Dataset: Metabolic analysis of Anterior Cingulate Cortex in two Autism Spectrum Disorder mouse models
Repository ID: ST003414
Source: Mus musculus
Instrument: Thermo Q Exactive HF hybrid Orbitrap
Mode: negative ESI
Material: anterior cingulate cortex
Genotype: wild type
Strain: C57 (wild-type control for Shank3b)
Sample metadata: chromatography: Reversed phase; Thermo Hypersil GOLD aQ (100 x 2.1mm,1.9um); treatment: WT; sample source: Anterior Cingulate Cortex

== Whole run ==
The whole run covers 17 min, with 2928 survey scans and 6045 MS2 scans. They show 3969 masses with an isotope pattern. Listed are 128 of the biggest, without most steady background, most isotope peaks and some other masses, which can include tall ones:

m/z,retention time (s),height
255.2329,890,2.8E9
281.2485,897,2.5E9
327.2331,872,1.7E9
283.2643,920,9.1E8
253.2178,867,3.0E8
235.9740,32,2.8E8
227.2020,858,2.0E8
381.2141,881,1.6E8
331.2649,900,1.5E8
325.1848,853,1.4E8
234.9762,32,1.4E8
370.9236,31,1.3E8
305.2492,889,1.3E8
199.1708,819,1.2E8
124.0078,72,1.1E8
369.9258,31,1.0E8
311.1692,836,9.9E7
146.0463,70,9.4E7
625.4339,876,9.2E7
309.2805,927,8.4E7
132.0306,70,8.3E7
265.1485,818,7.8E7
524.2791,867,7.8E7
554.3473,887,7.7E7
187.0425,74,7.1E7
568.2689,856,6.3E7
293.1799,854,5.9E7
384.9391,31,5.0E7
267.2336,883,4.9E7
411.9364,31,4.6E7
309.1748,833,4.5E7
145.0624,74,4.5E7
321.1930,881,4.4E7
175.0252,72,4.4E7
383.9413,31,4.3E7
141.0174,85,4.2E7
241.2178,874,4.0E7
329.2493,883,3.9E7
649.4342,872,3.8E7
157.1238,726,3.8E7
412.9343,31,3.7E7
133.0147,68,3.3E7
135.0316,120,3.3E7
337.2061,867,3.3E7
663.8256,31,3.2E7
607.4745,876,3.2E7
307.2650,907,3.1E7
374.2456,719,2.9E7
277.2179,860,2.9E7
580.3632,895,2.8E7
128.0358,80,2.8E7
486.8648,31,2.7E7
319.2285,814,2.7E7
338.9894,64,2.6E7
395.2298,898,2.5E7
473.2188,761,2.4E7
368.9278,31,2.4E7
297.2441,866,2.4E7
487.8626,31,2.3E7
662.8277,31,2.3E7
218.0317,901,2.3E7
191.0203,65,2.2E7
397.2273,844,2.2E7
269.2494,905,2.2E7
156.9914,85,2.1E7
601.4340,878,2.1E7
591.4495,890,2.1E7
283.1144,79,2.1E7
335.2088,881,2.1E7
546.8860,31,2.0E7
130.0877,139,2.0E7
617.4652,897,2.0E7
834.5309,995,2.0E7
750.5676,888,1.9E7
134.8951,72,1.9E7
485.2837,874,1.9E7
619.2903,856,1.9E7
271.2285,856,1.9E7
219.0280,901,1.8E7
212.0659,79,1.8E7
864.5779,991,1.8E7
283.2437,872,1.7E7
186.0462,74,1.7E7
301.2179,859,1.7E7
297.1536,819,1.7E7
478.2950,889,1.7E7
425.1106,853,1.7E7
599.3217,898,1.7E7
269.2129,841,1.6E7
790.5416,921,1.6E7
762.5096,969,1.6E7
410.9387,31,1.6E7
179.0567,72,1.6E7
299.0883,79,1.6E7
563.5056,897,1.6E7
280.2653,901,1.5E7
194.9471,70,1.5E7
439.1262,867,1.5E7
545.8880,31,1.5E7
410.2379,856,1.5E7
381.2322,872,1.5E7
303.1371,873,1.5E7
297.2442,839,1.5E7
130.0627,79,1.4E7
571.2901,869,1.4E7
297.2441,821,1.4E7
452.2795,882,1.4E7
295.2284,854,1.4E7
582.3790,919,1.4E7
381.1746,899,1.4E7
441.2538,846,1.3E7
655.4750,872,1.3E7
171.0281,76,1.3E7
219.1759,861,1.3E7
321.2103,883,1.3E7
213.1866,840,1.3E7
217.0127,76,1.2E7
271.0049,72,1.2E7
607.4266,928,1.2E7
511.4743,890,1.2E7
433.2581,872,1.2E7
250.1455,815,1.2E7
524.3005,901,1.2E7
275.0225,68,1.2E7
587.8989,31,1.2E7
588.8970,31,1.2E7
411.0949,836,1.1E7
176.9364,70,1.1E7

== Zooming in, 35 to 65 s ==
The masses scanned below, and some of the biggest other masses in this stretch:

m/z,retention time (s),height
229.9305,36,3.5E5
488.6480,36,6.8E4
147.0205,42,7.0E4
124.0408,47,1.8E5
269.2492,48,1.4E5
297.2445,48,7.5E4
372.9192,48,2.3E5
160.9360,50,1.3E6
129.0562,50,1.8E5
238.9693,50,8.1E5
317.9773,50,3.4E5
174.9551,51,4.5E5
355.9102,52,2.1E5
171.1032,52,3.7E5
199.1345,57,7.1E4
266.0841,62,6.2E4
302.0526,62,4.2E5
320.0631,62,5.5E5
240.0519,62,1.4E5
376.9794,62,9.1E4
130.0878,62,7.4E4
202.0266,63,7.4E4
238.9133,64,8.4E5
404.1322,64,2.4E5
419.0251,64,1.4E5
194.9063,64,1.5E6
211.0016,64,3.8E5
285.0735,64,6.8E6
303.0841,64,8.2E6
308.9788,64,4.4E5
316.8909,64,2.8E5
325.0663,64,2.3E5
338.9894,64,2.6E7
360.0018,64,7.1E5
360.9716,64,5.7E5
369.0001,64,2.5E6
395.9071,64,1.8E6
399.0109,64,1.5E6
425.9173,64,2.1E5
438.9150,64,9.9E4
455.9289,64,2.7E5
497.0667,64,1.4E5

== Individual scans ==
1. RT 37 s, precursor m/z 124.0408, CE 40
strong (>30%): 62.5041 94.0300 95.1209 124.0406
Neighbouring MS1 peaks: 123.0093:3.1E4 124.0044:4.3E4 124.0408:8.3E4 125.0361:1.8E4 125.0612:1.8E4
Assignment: Ion C6H6NO2-, likely [M-H]- of C6H7NO2; structure open. A better scan would help confirm this.
Assigned peaks:
  m/z 124.0406 precursor
  m/z 94.0300 C5H4NO- (CH2O lost)
Candidates for C6H7NO2 [M-H]-, with the chance of each:
  5-(hydroxymethyl)-1H-pyrrole-2-carbaldehyde, O=Cc1ccc(CO)[nH]1 23%
  3-Hydroxypyridine-2-methanol, OCc1ncccc1O 4%
  4-(hydroxymethyl)-1H-pyrrole-2-carbaldehyde, O=Cc1cc(CO)c[nH]1 3%
  something else 70%

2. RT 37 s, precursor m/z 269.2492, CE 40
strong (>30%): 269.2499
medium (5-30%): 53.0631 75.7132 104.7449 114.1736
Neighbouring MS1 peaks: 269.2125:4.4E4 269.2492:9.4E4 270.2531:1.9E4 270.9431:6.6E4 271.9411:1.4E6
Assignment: Best ion formula, uncertain: C17H33O2-. A better scan would help confirm this.

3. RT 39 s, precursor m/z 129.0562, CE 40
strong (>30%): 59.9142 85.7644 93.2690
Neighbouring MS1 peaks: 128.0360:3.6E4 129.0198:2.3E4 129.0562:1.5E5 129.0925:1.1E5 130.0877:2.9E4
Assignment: Best ion formula, uncertain: C6H9O3-. A better scan would help confirm this. Some main peaks are unassigned, so the spectrum may be mixed.

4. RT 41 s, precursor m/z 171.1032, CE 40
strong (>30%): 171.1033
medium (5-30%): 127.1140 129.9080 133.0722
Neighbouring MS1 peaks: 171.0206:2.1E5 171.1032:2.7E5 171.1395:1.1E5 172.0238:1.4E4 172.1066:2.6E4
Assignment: Composition C9H15O3-; not identified further. The spectrum may be mixed.

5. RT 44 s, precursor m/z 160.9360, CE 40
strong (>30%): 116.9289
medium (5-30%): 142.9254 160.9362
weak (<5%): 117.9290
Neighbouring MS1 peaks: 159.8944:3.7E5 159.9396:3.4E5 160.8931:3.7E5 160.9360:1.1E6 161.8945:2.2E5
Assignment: Reads as inorganic or metal-containing ion.

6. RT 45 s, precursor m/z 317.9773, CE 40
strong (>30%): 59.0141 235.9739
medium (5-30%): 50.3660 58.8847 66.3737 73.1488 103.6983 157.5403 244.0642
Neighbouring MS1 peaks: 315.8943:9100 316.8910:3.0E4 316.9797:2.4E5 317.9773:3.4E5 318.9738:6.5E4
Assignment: Likely salt cluster ion: C6H11NO8PNaK-.

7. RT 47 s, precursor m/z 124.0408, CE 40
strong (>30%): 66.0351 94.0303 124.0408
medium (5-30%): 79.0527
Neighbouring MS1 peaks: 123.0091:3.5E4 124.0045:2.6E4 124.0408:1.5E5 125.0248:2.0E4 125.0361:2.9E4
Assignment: Ion C6H6NO2-, likely [M-H]- of C6H7NO2; structure open.
Assigned peaks:
  m/z 124.0408 precursor
  m/z 94.0303 C5H4NO- (CH2O lost)
  m/z 66.0351 C4H4N- (C2H2O2 lost)
Candidates for C6H7NO2 [M-H]-, with the chance of each:
  5-(hydroxymethyl)-1H-pyrrole-2-carbaldehyde, O=Cc1ccc(CO)[nH]1 24%
  6-(hydroxymethyl)pyridin-3-ol, OCc1ccc(O)cn1 6%
  2-hydroxy-1-(1H-pyrrol-2-yl)ethanone, O=C(CO)c1ccc[nH]1 (in silico) 3%
  something else 67%

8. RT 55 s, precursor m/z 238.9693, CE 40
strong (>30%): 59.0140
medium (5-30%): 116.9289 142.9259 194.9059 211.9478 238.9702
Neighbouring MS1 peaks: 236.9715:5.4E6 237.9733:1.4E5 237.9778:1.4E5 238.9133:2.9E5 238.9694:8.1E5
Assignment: Formula candidates: C6H7O6S2- 0.21. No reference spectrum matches.

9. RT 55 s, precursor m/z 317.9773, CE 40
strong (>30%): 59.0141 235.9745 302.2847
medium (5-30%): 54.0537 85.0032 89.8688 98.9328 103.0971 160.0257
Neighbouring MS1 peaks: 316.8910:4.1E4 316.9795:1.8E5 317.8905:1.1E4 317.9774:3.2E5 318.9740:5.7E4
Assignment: Likely salt cluster ion: C6H11NO8PNaK-.

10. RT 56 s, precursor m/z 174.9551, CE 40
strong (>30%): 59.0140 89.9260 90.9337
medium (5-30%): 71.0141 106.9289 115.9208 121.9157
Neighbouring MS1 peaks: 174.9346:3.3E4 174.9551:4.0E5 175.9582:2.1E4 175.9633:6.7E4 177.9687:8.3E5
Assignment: Reads as inorganic or metal-containing ion.

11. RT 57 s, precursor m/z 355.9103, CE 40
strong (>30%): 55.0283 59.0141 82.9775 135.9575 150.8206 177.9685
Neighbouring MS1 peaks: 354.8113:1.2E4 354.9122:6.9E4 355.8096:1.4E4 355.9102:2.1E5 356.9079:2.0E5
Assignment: Reads as inorganic or metal-containing ion. A better scan would help confirm this.

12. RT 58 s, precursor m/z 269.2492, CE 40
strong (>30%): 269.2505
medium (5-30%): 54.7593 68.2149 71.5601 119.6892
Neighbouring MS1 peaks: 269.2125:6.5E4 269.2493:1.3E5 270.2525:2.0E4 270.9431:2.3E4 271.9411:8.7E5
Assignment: Best ion formula, uncertain: C17H33O2-. A better scan would help confirm this.

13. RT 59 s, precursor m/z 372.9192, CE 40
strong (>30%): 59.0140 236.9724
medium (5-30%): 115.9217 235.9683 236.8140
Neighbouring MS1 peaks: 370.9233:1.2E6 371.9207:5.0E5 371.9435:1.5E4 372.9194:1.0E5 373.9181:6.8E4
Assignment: Reads as inorganic or metal-containing ion.

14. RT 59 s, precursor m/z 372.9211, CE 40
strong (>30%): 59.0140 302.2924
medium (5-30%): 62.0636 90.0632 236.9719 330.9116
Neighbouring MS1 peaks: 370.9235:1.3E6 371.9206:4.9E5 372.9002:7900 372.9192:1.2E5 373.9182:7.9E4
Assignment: Neutral losses: C2H2O to 330.9116. No confident formula. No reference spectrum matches.

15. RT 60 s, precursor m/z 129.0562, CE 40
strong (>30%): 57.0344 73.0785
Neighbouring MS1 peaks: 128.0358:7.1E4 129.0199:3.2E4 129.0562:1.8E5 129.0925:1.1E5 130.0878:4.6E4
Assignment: Best ion formula, uncertain: C6H9O3-. A better scan would help confirm this.

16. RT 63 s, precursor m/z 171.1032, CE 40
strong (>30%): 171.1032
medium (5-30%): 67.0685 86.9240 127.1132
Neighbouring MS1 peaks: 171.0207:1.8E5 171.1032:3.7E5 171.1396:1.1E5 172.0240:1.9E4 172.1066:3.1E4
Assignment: Composition C9H15O3-; not identified further.

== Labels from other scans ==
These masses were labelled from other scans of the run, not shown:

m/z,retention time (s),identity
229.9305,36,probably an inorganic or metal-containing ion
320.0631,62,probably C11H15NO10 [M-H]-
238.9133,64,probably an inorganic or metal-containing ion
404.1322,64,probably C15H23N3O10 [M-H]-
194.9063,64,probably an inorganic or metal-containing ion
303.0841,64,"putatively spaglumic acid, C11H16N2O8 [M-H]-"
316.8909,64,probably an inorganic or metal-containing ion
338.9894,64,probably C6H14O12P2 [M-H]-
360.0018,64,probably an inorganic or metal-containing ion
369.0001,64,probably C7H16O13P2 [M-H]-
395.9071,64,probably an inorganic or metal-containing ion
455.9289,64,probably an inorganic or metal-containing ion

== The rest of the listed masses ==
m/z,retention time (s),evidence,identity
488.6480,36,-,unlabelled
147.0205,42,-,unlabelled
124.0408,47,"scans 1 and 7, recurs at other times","probably C6H7NO2 [M-H]- (perhaps background, or a peak's tail)"
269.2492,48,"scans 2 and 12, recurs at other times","tentatively C17H33O2- (perhaps background, or a peak's tail)"
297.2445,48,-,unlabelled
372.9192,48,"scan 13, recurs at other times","probably an inorganic or metal-containing ion (perhaps background, or a peak's tail)"
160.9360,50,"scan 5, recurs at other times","probably an inorganic or metal-containing ion (perhaps background, or a peak's tail)"
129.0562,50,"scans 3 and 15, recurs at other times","tentatively C6H9O3- (the spectrum may be mixed) (perhaps background, or a peak's tail)"
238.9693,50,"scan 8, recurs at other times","unlabelled (perhaps background, or a peak's tail)"
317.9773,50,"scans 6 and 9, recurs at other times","probably a salt cluster ion (perhaps background, or a peak's tail)"
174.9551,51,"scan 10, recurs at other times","probably an inorganic or metal-containing ion (perhaps background, or a peak's tail)"
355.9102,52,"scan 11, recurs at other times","probably an inorganic or metal-containing ion (perhaps background, or a peak's tail)"
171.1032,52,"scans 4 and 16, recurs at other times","probably C9H15O3- (the spectrum may be mixed) (perhaps background, or a peak's tail)"
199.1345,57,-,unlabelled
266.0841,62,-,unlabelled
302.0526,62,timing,probably [M-H-H2O]- of the molecule that gives 320.0631 (C11H15NO10)
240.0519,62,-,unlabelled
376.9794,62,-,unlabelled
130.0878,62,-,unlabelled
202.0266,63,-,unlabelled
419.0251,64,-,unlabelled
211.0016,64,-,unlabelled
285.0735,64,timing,probably [M-H-H2O]- of the molecule that gives 303.0841 (putatively spaglumic acid)
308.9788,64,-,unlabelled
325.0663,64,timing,probably [M+Na-2H]- of the molecule that gives 303.0841 (putatively spaglumic acid)
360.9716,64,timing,probably [M+Na-2H]- of the molecule that gives 338.9894 (C6H14O12P2)
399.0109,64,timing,probably [M+CH3COO]- of the molecule that gives 338.9894 (C6H14O12P2)
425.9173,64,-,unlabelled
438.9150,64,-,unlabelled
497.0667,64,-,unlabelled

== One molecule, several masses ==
- At 62 s, 2 masses probably come from one molecule, C11H15NO10: 320.0631 [M-H]- and 302.0526 [M-H-H2O]-.
- At 64 s, 3 masses probably come from one molecule, putatively spaglumic acid (C11H16N2O8): 303.0841 [M-H]-, 325.0663 [M+Na-2H]- and 285.0735 [M-H-H2O]-.
- At 64 s, 3 masses probably come from one molecule, C6H14O12P2: 338.9894 [M-H]-, 399.0109 [M+CH3COO]- and 360.9716 [M+Na-2H]-.